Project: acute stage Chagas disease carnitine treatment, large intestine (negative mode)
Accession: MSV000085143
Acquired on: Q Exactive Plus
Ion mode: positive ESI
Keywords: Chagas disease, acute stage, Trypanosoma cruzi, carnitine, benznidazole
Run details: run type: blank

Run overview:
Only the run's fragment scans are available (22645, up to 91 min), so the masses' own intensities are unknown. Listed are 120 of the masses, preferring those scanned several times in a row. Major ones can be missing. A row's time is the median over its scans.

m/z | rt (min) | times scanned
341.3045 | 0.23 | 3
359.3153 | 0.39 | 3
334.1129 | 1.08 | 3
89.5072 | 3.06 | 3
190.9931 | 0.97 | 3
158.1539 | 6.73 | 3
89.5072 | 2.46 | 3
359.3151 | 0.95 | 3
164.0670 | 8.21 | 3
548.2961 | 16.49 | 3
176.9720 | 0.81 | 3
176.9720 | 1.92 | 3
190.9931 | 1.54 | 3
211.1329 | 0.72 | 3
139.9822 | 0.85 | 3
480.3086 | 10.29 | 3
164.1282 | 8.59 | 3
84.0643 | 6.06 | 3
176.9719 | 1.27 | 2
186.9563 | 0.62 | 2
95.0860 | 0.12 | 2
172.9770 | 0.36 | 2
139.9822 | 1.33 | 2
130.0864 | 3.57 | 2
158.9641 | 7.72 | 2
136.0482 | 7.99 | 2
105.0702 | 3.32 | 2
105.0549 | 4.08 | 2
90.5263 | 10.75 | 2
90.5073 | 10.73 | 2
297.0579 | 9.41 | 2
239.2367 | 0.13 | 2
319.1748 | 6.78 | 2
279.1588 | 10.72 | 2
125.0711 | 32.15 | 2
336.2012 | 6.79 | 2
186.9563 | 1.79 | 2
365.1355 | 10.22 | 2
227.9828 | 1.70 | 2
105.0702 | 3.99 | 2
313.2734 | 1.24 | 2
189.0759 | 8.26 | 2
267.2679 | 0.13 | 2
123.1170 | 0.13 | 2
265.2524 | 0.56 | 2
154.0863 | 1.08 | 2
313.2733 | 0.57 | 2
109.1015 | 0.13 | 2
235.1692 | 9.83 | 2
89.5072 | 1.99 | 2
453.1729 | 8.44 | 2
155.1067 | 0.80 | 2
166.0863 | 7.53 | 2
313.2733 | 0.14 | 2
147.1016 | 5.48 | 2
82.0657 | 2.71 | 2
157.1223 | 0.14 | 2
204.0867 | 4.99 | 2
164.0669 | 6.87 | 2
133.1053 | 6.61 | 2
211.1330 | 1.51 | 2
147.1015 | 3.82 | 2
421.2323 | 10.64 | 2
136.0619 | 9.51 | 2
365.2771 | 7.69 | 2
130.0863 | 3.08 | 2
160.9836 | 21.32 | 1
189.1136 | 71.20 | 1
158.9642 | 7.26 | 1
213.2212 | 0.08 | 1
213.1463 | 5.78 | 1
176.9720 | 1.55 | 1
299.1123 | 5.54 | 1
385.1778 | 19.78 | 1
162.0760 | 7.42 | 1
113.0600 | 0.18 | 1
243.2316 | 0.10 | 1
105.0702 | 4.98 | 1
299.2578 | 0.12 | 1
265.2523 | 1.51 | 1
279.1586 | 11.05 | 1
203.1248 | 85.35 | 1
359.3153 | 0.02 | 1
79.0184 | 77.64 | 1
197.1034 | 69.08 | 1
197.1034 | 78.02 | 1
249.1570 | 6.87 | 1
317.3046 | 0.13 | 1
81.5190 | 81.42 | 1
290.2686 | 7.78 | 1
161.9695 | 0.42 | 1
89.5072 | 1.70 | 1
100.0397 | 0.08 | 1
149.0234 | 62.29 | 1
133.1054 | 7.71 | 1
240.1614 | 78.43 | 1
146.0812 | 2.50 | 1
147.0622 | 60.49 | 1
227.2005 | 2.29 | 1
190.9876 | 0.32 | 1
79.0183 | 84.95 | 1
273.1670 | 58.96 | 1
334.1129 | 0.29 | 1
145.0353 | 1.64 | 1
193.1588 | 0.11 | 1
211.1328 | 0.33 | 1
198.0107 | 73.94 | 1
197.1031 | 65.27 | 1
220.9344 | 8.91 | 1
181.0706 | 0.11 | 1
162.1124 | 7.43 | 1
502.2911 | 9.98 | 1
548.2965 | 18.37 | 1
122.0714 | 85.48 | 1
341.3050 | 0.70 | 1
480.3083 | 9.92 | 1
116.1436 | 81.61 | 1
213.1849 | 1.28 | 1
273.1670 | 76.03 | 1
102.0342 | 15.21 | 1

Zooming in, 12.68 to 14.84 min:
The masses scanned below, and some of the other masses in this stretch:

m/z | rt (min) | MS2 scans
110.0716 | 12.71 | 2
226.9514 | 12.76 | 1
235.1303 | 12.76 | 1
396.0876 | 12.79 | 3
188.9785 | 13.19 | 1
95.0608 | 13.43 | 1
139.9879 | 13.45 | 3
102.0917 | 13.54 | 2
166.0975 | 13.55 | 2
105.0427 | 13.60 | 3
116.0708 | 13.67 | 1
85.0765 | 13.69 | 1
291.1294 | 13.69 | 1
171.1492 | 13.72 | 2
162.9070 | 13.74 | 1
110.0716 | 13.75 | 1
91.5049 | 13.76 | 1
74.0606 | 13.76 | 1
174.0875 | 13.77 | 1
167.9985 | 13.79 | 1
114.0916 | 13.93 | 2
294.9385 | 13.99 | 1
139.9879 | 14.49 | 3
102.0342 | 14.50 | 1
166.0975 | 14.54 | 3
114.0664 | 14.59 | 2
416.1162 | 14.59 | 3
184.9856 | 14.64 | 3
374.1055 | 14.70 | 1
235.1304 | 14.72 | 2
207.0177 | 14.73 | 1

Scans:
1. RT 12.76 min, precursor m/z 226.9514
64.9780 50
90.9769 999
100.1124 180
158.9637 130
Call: Likely salt cluster ion.

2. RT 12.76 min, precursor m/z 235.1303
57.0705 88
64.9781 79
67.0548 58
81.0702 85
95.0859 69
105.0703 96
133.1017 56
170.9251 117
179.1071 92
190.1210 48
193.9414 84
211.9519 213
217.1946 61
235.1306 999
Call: Ion formula probably C12H20NaO3+. This spectrum alone may not be enough to confirm it.

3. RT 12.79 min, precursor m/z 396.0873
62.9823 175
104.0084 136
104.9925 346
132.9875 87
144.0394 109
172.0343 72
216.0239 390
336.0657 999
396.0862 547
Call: Precursor loses C2H4O2 to 336.0657, C6H12O6 to 216.0239. No formula scored well. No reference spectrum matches.

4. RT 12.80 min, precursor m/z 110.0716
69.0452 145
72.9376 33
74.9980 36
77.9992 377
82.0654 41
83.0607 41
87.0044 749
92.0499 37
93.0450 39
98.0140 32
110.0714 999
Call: Assigned product ions: 83.0607 C4H7N2+, 69.0452 C3H5N2+. Ion C5H8N3+, likely [M+H]+ of C5H7N3; structure open.

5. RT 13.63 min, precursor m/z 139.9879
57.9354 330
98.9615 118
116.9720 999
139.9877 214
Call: Likely inorganic or metal-containing ion.

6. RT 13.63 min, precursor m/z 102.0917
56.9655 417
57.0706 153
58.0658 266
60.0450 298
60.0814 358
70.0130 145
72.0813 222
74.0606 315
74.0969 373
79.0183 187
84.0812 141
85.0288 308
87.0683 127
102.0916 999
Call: Precursor loses CO to 74.0969, C2H4 to 74.0606, C2H2O to 60.0814, C3H6 to 60.0450. Fragments: 74.0969 C4H12N+, 74.0606 C3H8NO+, 60.0814 C3H10N+. Ion formula probably C5H12NO+.

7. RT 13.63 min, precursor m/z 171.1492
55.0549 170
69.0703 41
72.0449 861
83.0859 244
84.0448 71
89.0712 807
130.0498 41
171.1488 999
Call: Fragments: 89.0712 C3H9N2O+, 72.0449 C3H6NO+. Ion C9H19N2O+, likely [M+H]+ of C9H18N2O; structure open.
Chance of each structure for C9H18N2O [M+H]+: 0.35 3-Cyclohexyl-1,1-dimethylurea, CN(C)C(=O)NC1CCCCC1; 0.65 none of these

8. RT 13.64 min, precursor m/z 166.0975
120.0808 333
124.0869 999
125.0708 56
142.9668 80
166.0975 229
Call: Precursor loses C2H2O to 124.0869. Assigned product ions: 125.0708 C6H9N2O+, 124.0869 C6H10N3+. Ion C8H12N3O+, likely [M+H]+ of C8H11N3O; structure open.

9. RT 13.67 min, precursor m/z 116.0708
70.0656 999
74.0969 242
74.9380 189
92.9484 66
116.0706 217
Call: Precursor loses CH2O2 to 70.0656. Likely Proline, O=C(O)C1CCCN1 (C5H9NO2, [M+H]+). Class: Carboxylic acids and derivatives.
Chance of each structure for C5H9NO2 [M+H]+: 0.81 Proline, O=C(O)C1CCCN1; 0.03 2-(prop-1-enylamino)acetic acid, CC=CNCC(=O)O; 0.16 none of these

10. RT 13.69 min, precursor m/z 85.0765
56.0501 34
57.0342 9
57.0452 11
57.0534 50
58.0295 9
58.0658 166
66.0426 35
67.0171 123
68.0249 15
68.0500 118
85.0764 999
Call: Precursor loses NH3 to 68.0500, HCN to 58.0658. No formula scored well. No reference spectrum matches.

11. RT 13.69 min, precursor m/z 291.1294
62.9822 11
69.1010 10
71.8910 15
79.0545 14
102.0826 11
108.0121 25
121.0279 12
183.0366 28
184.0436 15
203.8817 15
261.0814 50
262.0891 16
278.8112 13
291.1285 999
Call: The ion is C20H20P+.

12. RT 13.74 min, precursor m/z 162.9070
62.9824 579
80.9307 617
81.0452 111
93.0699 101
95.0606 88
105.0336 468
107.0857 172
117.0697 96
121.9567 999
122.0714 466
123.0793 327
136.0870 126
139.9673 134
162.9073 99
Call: No formula scored well. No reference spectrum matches.

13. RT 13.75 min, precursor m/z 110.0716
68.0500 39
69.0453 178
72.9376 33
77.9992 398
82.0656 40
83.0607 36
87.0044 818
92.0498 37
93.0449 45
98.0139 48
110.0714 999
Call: Assigned ions: 93.0449 C5H5N2+, 69.0453 C3H5N2+. Ion C5H8N3+, likely [M+H]+ of C5H7N3; structure open.

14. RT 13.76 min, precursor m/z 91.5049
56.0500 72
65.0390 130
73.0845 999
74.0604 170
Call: No formula scored well. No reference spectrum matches.

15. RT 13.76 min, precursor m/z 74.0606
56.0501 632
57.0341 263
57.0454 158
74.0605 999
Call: Precursor loses NH3 to 57.0341, H2O to 56.0501. Assigned ions: 57.0341 C3H5O+, 56.0501 C3H6N+. Ion formula probably C3H8NO+.
Chance of each structure for C3H7NO [M+H]+: 0.15 2-aminoprop-2-en-1-ol, C=C(N)CO; 0.11 N-Methylacetamide, CNC(C)=O; 0.09 Propanamide, CCC(N)=O; 0.08 3-aminoprop-2-en-1-ol, NC=CCO; 0.07 Aminoacetone, CC(=O)CN; 0.50 none of these

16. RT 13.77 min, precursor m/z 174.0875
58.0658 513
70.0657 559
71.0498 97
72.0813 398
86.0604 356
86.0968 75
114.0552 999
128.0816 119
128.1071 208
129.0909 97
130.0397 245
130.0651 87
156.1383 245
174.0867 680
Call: Precursor loses CH2O2 to 128.0816. Ion formula probably C6H12N3O3+. This spectrum alone may not be enough to confirm it.
Chance of each structure for C6H11N3O3 [M+H]+: 0.16 2-oxoarginine, N=C(N)NCCCC(=O)C(=O)O; 0.04 5-(hydrazinylmethylideneamino)-2-oxopentanoic acid, NN=CNCCCC(=O)C(=O)O; 0.80 none of these

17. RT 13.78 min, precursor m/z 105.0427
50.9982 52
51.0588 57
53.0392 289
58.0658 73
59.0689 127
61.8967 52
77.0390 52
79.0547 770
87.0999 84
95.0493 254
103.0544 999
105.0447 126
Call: No formula scored well. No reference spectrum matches.

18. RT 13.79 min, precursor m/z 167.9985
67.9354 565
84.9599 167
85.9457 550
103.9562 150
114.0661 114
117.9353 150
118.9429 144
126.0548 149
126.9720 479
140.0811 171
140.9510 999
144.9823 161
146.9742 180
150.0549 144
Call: Likely inorganic or metal-containing ion.

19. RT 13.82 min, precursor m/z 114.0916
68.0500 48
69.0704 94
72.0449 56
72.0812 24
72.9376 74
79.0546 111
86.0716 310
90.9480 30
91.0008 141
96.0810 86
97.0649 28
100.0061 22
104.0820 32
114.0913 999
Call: Precursor loses H2O to 96.0810, H2O + NH3 to 79.0546, C3H6 to 72.0449, CH3NO to 69.0704. Fragments: 97.0649 C6H9O+, 96.0810 C6H10N+, 79.0546 C6H7+, 72.0449 C3H6NO+, 69.0704 C5H9+, 68.0500 C4H6N+. The ion is C6H12NO+.

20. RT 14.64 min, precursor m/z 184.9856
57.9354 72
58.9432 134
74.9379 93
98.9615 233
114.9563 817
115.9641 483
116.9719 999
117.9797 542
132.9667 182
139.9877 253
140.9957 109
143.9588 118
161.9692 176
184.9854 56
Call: Likely inorganic or metal-containing ion.

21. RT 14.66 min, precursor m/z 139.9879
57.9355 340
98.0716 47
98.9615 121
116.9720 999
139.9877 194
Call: Likely inorganic or metal-containing ion.

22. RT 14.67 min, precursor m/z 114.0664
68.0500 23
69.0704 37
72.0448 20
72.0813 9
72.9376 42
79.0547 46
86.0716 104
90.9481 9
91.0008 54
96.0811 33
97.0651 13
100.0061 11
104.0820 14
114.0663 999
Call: Precursor loses CO to 86.0716. Tentatively Creatinine, CN1CC(=O)NC1=N or a related isomer (C4H7N3O, [M+H]+).

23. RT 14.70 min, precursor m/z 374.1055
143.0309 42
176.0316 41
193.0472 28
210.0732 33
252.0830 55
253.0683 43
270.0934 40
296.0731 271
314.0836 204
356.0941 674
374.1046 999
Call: Precursor loses H2O to 356.0941, C2H4O2 to 314.0836. Assigned ions: 296.0731 C11H15NNaO7+, 253.0683 C10H14NaO6+, 210.0732 C8H13NNaO4+, 193.0472 C8H10NaO4+, 176.0316 C7H7NNaO3+, 143.0309 C4H8NaO4+. Ion C13H21NNaO10+, likely [M+Na]+ of C13H21NO10; structure open.

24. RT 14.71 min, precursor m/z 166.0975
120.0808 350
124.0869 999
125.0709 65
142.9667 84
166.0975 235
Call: Precursor loses C2H2O to 124.0869. Fragment formulas: 125.0709 C6H9N2O+, 124.0869 C6H10N3+. Ion C8H12N3O+, likely [M+H]+ of C8H11N3O; structure open. Class: Organonitrogen compounds.

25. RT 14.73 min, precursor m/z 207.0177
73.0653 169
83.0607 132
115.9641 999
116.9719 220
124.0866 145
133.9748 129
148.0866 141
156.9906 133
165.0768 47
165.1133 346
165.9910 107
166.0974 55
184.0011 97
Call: Small ions: 83.0607 C4H7N2+. No formula scored well. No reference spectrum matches.

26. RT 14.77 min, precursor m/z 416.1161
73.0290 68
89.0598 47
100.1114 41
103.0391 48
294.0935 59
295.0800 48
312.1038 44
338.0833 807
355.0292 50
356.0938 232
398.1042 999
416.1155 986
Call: Ion C15H23NNaO11+, likely [M+Na]+ of C15H23NO11; structure open.

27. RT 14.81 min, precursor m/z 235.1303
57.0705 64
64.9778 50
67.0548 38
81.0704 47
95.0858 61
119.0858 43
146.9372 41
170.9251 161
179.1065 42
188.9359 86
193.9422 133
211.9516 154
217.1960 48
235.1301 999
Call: Ion formula probably C12H20NaO3+. This spectrum alone may not be enough to confirm it.

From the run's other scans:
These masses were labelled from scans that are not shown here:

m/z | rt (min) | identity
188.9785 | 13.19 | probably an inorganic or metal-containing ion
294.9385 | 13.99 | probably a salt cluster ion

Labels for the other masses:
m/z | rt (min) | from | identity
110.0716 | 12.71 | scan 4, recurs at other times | probably C5H7N3 [M+H]+ (perhaps background, or a peak's tail)
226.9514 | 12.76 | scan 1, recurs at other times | probably a salt cluster ion (perhaps background, or a peak's tail)
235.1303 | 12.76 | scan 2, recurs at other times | tentatively C12H20NaO3+ (perhaps background, or a peak's tail)
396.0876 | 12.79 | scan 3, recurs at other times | unassigned (perhaps background, or a peak's tail)
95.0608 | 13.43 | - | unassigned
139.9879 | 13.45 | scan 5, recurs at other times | probably an inorganic or metal-containing ion (perhaps background, or a peak's tail)
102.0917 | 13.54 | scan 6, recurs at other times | tentatively C5H12NO+ (perhaps background, or a peak's tail)
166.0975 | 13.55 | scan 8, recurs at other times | probably C8H11N3O [M+H]+ (perhaps background, or a peak's tail)
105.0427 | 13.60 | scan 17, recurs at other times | unassigned (perhaps background, or a peak's tail)
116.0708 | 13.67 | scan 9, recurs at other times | likely Proline, C5H9NO2 [M+H]+ (perhaps background, or a peak's tail)
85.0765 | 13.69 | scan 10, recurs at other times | unassigned (perhaps background, or a peak's tail)
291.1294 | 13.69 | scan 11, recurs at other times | probably C20H20P+ (perhaps background, or a peak's tail)
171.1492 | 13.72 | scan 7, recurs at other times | probably C9H18N2O [M+H]+ (perhaps background, or a peak's tail)
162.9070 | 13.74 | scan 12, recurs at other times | unassigned (perhaps background, or a peak's tail)
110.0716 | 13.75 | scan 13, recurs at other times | probably C5H7N3 [M+H]+ (perhaps background, or a peak's tail)
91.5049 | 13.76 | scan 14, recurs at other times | unassigned (perhaps background, or a peak's tail)
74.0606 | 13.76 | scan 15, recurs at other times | tentatively C3H8NO+ (perhaps background, or a peak's tail)
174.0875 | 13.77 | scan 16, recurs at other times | tentatively C6H12N3O3+ (perhaps background, or a peak's tail)
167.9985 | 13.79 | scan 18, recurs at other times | probably an inorganic or metal-containing ion (perhaps background, or a peak's tail)
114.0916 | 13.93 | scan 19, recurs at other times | probably C6H12NO+ (perhaps background, or a peak's tail)
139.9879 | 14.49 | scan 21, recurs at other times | probably an inorganic or metal-containing ion (perhaps background, or a peak's tail)
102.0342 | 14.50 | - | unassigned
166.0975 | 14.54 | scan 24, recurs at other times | probably C8H11N3O [M+H]+ (perhaps background, or a peak's tail)
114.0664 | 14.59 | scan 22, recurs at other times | tentatively Creatinine or an isomer, C4H7N3O [M+H]+ (perhaps background, or a peak's tail)
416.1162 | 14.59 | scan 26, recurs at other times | probably C15H23NO11 [M+Na]+ (perhaps background, or a peak's tail)
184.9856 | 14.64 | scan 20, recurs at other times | probably an inorganic or metal-containing ion (perhaps background, or a peak's tail)
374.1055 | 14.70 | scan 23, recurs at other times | probably C13H21NO10 [M+Na]+ (perhaps background, or a peak's tail)
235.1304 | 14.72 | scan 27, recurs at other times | tentatively C12H20NaO3+ (perhaps background, or a peak's tail)
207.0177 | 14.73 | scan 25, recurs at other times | unassigned (perhaps background, or a peak's tail)